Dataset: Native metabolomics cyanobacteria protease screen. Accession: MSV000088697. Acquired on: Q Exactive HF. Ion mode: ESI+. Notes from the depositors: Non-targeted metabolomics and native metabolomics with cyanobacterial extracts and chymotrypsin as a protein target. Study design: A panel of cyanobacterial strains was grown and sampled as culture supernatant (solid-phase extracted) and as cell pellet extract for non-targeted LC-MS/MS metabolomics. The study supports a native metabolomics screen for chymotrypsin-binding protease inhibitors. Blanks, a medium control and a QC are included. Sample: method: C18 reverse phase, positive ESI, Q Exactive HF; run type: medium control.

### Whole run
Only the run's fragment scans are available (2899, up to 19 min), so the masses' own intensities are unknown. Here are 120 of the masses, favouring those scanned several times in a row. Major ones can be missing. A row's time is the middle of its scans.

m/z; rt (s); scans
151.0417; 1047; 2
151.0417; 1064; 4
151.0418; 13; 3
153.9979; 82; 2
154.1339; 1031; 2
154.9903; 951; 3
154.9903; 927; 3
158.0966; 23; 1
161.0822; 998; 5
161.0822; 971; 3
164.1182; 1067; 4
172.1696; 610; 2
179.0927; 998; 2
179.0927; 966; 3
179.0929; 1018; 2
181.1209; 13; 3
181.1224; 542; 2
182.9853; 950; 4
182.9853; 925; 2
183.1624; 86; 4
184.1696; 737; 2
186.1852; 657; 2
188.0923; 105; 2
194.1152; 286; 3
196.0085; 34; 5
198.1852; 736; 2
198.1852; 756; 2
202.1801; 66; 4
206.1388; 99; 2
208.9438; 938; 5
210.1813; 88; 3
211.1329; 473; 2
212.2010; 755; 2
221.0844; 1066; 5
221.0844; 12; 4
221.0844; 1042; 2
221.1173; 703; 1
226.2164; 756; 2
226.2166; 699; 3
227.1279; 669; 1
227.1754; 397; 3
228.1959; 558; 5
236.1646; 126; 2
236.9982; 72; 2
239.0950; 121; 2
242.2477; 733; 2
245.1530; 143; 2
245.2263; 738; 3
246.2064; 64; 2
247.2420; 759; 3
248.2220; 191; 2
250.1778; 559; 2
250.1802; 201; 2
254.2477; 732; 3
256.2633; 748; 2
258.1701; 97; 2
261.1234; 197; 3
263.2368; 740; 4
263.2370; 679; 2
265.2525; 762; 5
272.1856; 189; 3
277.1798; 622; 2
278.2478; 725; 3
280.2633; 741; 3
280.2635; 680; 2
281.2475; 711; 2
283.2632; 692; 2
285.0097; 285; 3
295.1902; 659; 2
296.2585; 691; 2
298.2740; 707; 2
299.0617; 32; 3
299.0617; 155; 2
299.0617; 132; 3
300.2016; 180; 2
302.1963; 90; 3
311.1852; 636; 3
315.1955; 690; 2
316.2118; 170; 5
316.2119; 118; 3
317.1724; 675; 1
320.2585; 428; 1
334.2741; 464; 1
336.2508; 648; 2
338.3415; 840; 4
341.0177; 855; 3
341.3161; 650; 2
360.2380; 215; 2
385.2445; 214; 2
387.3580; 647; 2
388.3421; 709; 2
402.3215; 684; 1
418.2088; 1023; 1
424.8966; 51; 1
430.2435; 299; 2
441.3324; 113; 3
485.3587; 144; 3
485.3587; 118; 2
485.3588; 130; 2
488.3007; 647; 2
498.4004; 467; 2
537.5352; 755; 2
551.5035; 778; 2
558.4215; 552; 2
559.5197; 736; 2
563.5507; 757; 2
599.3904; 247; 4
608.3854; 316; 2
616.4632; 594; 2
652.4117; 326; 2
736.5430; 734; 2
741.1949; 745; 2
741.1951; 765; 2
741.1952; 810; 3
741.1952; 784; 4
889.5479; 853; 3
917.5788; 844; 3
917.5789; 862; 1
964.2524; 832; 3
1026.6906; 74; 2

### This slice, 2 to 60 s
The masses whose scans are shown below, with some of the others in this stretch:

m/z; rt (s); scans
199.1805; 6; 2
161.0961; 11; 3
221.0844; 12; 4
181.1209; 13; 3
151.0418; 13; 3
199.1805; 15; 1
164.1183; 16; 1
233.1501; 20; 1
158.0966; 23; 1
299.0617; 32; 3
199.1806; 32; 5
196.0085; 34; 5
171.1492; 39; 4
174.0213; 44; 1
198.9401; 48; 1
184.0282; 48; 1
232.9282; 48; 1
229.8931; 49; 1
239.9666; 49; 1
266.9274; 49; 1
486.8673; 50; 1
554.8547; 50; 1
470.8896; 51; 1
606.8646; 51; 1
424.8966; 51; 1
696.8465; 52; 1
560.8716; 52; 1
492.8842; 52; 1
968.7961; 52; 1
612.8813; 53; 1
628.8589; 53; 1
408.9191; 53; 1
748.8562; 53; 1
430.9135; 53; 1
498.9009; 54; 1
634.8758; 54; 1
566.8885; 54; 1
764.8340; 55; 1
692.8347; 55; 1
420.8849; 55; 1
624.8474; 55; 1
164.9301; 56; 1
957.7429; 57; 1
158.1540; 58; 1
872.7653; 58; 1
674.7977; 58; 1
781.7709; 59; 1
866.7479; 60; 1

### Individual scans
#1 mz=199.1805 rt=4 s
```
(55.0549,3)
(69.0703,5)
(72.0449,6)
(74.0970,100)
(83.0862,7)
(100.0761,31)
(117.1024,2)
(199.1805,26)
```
Likely formula C11H22N2O ([M+H]+, ion C11H23N2O+). Likely class: Organic carbonic acids and derivatives.
Assigned peaks:
199.1805 = C11H23N2O+ (precursor)
100.0761 = C5H10NO+ loss of C6H13N
83.0862 = C6H11+ loss of C5H12N2O
74.0970 = C4H12N+ loss of C7H11NO
72.0449 = C3H6NO+ loss of C8H17N
69.0703 = C5H9+ loss of C6H14N2O
Possible structures for C11H22N2O [M+H]+ (probability):
0.20 3-cyclohexyl-1,1-diethylurea, CCN(CC)C(=O)NC1CCCCC1
0.80 not listed

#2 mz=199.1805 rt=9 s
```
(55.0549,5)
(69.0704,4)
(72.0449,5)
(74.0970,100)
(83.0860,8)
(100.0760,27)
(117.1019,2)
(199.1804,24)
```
Likely formula C11H22N2O ([M+H]+, ion C11H23N2O+). Likely class: Organic carbonic acids and derivatives.
Assigned peaks:
199.1804 = C11H23N2O+ (precursor)
100.0760 = C5H10NO+ loss of C6H13N
83.0860 = C6H11+ loss of C5H12N2O
74.0970 = C4H12N+ loss of C7H11NO
72.0449 = C3H6NO+ loss of C8H17N
55.0549 = C4H7+ loss of C7H16N2O
Possible structures for C11H22N2O [M+H]+ (probability):
0.20 3-cyclohexyl-1,1-diethylurea, CCN(CC)C(=O)NC1CCCCC1
0.80 not listed

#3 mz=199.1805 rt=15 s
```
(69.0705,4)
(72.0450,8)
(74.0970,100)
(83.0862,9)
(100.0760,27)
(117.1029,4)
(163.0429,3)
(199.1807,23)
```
Likely formula C11H22N2O ([M+H]+, ion C11H23N2O+). Likely class: Organic carbonic acids and derivatives.
Assigned peaks:
199.1807 = C11H23N2O+ (precursor)
100.0760 = C5H10NO+ loss of C6H13N
83.0862 = C6H11+ loss of C5H12N2O
74.0970 = C4H12N+ loss of C7H11NO
72.0450 = C3H6NO+ loss of C8H17N
69.0705 = C5H9+ loss of C6H14N2O
Possible structures for C11H22N2O [M+H]+ (probability):
0.20 3-cyclohexyl-1,1-diethylurea, CCN(CC)C(=O)NC1CCCCC1
0.80 not listed

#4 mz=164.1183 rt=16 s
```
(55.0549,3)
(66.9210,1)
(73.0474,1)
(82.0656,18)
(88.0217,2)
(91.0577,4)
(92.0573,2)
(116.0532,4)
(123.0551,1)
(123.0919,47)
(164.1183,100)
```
The ion is C9H14N3+.
Assigned peaks:
164.1183 = C9H14N3+ (precursor)
123.0919 = C7H11N2+ loss of C2H3N
82.0656 = C5H8N+ loss of C4H6N2
55.0549 = C4H7+ loss of C5H7N3

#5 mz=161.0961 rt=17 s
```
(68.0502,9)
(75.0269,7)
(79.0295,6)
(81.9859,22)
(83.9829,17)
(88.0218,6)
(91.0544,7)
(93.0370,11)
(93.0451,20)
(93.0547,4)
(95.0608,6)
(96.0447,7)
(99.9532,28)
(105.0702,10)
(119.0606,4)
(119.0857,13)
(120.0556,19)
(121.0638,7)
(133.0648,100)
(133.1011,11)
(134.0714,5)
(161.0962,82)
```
The ion is C11H13O+.
Assigned peaks:
161.0962 = C11H13O+ (precursor)
133.1011 = C10H13+ loss of CO
133.0648 = C9H9O+ loss of C2H4
119.0857 = C9H11+ loss of C2H2O
105.0702 = C8H9+ loss of C3H4O
91.0544 = C7H7+ loss of C4H6O

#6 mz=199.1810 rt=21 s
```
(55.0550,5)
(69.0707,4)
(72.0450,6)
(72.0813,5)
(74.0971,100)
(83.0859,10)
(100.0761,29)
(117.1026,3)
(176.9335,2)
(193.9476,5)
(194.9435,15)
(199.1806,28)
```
Likely formula C11H22N2O ([M+H]+, ion C11H23N2O+).
Assigned peaks:
199.1806 = C11H23N2O+ (precursor)
100.0761 = C5H10NO+ loss of C6H13N
83.0859 = C6H11+ loss of C5H12N2O
74.0971 = C4H12N+ loss of C7H11NO
72.0813 = C4H10N+ loss of C7H13NO
72.0450 = C3H6NO+ loss of C8H17N
69.0707 = C5H9+ loss of C6H14N2O
55.0550 = C4H7+ loss of C7H16N2O
Possible structures for C11H22N2O [M+H]+ (probability):
0.20 3-cyclohexyl-1,1-diethylurea, CCN(CC)C(=O)NC1CCCCC1
0.80 not listed

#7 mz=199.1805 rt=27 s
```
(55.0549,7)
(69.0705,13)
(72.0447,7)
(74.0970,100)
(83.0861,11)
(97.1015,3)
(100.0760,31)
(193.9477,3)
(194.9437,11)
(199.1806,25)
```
Likely formula C11H22N2O ([M+H]+, ion C11H23N2O+). Likely class: Organic carbonic acids and derivatives.
Assigned peaks:
199.1806 = C11H23N2O+ (precursor)
100.0760 = C5H10NO+ loss of C6H13N
83.0861 = C6H11+ loss of C5H12N2O
74.0970 = C4H12N+ loss of C7H11NO
72.0447 = C3H6NO+ loss of C8H17N
69.0705 = C5H9+ loss of C6H14N2O
55.0549 = C4H7+ loss of C7H16N2O
Possible structures for C11H22N2O [M+H]+ (probability):
0.20 3-cyclohexyl-1,1-diethylurea, CCN(CC)C(=O)NC1CCCCC1
0.80 not listed

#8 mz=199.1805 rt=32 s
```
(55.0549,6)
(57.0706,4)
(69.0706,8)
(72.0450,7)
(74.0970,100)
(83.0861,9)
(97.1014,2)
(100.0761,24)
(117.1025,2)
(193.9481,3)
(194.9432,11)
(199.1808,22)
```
Likely formula C11H22N2O ([M+H]+, ion C11H23N2O+).
Assigned peaks:
199.1808 = C11H23N2O+ (precursor)
100.0761 = C5H10NO+ loss of C6H13N
83.0861 = C6H11+ loss of C5H12N2O
74.0970 = C4H12N+ loss of C7H11NO
72.0450 = C3H6NO+ loss of C8H17N
69.0706 = C5H9+ loss of C6H14N2O
55.0549 = C4H7+ loss of C7H16N2O
Possible structures for C11H22N2O [M+H]+ (probability):
0.20 3-cyclohexyl-1,1-diethylurea, CCN(CC)C(=O)NC1CCCCC1
0.80 not listed

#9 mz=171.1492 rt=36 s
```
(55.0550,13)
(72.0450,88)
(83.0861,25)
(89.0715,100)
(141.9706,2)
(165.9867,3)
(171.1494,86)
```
Likely formula C9H18N2O ([M+H]+, ion C9H19N2O+).
Assigned peaks:
171.1494 = C9H19N2O+ (precursor)
89.0715 = C3H9N2O+ loss of C6H10
83.0861 = C6H11+ loss of C3H8N2O
72.0450 = C3H6NO+ loss of C6H13N
55.0550 = C4H7+ loss of C5H12N2O
Possible structures for C9H18N2O [M+H]+ (probability):
0.28 3-Cyclohexyl-1,1-dimethylurea, CN(C)C(=O)NC1CCCCC1
0.72 not listed

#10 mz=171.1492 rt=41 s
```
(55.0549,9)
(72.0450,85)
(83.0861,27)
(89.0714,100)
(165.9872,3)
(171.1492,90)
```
Likely formula C9H18N2O ([M+H]+, ion C9H19N2O+).
Assigned peaks:
171.1492 = C9H19N2O+ (precursor)
89.0714 = C3H9N2O+ loss of C6H10
83.0861 = C6H11+ loss of C3H8N2O
72.0450 = C3H6NO+ loss of C6H13N
55.0549 = C4H7+ loss of C5H12N2O
Possible structures for C9H18N2O [M+H]+ (probability):
0.28 3-Cyclohexyl-1,1-dimethylurea, CN(C)C(=O)NC1CCCCC1
0.72 not listed

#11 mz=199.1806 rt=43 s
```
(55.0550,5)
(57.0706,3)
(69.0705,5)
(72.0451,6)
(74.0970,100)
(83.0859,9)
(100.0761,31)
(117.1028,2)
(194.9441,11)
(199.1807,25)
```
Likely formula C11H22N2O ([M+H]+, ion C11H23N2O+). Likely class: Organic carbonic acids and derivatives.
Assigned peaks:
199.1807 = C11H23N2O+ (precursor)
100.0761 = C5H10NO+ loss of C6H13N
83.0859 = C6H11+ loss of C5H12N2O
74.0970 = C4H12N+ loss of C7H11NO
72.0451 = C3H6NO+ loss of C8H17N
69.0705 = C5H9+ loss of C6H14N2O
55.0550 = C4H7+ loss of C7H16N2O
Possible structures for C11H22N2O [M+H]+ (probability):
0.20 3-cyclohexyl-1,1-diethylurea, CCN(CC)C(=O)NC1CCCCC1
0.80 not listed

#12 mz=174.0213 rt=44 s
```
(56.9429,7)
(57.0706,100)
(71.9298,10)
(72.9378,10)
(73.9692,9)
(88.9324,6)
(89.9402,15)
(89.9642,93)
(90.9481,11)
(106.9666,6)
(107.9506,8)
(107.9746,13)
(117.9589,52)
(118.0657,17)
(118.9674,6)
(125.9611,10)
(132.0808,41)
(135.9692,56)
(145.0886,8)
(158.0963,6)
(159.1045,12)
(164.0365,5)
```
Likely inorganic or metal-containing ion.

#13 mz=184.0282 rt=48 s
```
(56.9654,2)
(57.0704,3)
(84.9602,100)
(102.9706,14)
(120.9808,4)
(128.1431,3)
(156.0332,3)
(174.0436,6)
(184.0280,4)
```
Likely inorganic or metal-containing ion.

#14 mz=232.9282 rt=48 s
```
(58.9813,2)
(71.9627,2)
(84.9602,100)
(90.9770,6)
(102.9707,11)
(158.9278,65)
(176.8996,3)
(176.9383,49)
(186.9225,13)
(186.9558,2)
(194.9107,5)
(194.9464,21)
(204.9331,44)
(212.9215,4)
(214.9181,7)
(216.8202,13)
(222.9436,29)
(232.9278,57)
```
Likely inorganic or metal-containing ion.

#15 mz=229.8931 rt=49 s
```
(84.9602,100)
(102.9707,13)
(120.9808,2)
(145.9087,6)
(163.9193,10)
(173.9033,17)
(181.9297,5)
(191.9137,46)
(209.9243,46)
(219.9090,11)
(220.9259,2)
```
Likely inorganic or metal-containing ion.

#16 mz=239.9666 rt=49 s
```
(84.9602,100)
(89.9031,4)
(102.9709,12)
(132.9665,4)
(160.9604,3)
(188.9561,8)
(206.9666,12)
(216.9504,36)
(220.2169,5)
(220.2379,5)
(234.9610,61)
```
Likely inorganic or metal-containing ion.

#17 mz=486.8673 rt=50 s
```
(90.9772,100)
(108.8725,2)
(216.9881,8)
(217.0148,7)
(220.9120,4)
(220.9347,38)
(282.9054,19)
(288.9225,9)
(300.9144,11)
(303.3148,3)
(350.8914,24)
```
Likely inorganic or metal-containing ion.

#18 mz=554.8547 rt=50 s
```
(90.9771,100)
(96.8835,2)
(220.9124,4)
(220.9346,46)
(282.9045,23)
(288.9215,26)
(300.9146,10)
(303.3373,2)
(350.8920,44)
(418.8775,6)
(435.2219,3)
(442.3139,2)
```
Likely inorganic or metal-containing ion.

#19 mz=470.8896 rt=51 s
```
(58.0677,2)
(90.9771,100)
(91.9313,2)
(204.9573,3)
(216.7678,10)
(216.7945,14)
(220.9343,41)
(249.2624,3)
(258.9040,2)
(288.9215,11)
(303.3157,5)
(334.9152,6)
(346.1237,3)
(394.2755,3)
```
Likely inorganic or metal-containing ion.

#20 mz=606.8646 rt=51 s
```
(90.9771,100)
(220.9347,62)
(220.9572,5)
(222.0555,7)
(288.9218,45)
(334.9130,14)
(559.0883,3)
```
Likely inorganic or metal-containing ion.

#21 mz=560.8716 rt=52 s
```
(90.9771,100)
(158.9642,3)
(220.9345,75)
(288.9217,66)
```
Likely inorganic or metal-containing ion.

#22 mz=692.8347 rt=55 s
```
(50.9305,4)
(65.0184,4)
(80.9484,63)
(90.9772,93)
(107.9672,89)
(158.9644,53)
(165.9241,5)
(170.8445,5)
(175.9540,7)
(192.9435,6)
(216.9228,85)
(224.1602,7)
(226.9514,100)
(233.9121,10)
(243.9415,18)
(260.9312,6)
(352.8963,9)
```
Likely inorganic or metal-containing ion.

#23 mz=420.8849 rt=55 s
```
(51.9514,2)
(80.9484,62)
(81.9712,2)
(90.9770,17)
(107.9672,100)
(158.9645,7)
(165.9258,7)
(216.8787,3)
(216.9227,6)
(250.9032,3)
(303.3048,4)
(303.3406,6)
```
Likely inorganic or metal-containing ion.

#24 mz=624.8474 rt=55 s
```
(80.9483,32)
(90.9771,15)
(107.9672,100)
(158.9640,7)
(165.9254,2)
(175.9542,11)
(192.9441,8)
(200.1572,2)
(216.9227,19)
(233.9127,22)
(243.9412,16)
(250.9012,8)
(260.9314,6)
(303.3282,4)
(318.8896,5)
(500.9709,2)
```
Likely inorganic or metal-containing ion.

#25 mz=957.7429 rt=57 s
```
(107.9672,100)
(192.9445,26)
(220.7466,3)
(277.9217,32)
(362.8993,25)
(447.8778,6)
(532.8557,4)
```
Probably not a sample metabolite as such: salt cluster ion, N11O33Na12+.

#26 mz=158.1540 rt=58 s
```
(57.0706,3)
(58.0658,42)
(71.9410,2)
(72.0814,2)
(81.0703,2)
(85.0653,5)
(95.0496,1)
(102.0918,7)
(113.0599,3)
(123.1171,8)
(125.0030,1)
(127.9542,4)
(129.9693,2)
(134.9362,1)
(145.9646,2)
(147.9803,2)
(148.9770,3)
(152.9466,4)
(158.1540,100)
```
Likely 2,2,6,6-Tetramethyl-4-piperidinol, CC1(C)CC(O)CC(C)(C)N1 (C9H19NO, [M+H]+).
Assigned peaks:
158.1540 = C9H20NO+ (precursor)
123.1171 = C9H15+ loss of H2O + NH3
102.0918 = C5H12NO+ loss of C4H8
85.0653 = C5H9O+ loss of C4H11N
81.0703 = C6H9+
72.0814 = C4H10N+ loss of C5H10O
58.0658 = C3H8N+ loss of C6H12O
57.0706 = C4H9+ loss of C5H11NO
Possible structures for C9H19NO [M+H]+ (probability):
0.74 2,2,6,6-Tetramethyl-4-piperidinol, CC1(C)CC(O)CC(C)(C)N1
0.26 not listed

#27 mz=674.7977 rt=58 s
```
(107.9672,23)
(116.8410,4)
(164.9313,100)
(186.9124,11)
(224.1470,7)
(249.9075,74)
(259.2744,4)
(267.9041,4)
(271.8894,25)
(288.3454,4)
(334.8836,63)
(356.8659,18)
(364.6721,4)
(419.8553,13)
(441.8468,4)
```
Likely inorganic or metal-containing ion.

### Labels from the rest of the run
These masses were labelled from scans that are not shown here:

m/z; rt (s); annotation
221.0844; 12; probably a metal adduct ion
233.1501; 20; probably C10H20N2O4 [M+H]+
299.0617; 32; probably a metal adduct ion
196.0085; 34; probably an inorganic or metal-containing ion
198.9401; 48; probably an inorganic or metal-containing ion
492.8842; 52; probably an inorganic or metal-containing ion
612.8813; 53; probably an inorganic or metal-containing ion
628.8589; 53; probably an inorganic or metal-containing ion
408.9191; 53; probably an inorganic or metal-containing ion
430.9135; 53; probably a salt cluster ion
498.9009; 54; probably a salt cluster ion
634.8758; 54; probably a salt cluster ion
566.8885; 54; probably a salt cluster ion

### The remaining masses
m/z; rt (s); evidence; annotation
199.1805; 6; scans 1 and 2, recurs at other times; probably C11H22N2O [M+H]+ (perhaps background, or a peak's tail)
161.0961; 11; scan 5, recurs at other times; C11H13O+ (perhaps background, or a peak's tail)
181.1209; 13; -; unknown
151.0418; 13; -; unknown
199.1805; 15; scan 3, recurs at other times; probably C11H22N2O [M+H]+ (perhaps background, or a peak's tail)
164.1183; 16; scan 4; C9H14N3+
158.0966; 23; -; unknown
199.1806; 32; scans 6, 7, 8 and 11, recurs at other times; probably C11H22N2O [M+H]+ (perhaps background, or a peak's tail)
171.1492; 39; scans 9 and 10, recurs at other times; probably C9H18N2O [M+H]+ (perhaps background, or a peak's tail)
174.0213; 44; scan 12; probably an inorganic or metal-containing ion
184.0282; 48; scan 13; probably an inorganic or metal-containing ion
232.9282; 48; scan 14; probably an inorganic or metal-containing ion
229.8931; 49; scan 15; probably an inorganic or metal-containing ion
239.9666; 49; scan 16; probably an inorganic or metal-containing ion
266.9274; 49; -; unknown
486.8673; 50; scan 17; probably an inorganic or metal-containing ion
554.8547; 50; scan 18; probably an inorganic or metal-containing ion
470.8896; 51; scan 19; probably an inorganic or metal-containing ion
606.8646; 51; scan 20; probably an inorganic or metal-containing ion
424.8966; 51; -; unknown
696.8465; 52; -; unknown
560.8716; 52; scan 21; probably an inorganic or metal-containing ion
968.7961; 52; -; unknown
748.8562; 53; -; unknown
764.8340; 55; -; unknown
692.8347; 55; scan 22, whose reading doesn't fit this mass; unknown
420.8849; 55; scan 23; probably an inorganic or metal-containing ion
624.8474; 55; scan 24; probably an inorganic or metal-containing ion
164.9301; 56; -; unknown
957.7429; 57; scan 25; probably a salt cluster ion
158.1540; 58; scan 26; likely 2,2,6,6-Tetramethyl-4-piperidinol, C9H19NO [M+H]+, usually a lab contaminant
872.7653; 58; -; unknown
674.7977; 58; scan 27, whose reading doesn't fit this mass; unknown
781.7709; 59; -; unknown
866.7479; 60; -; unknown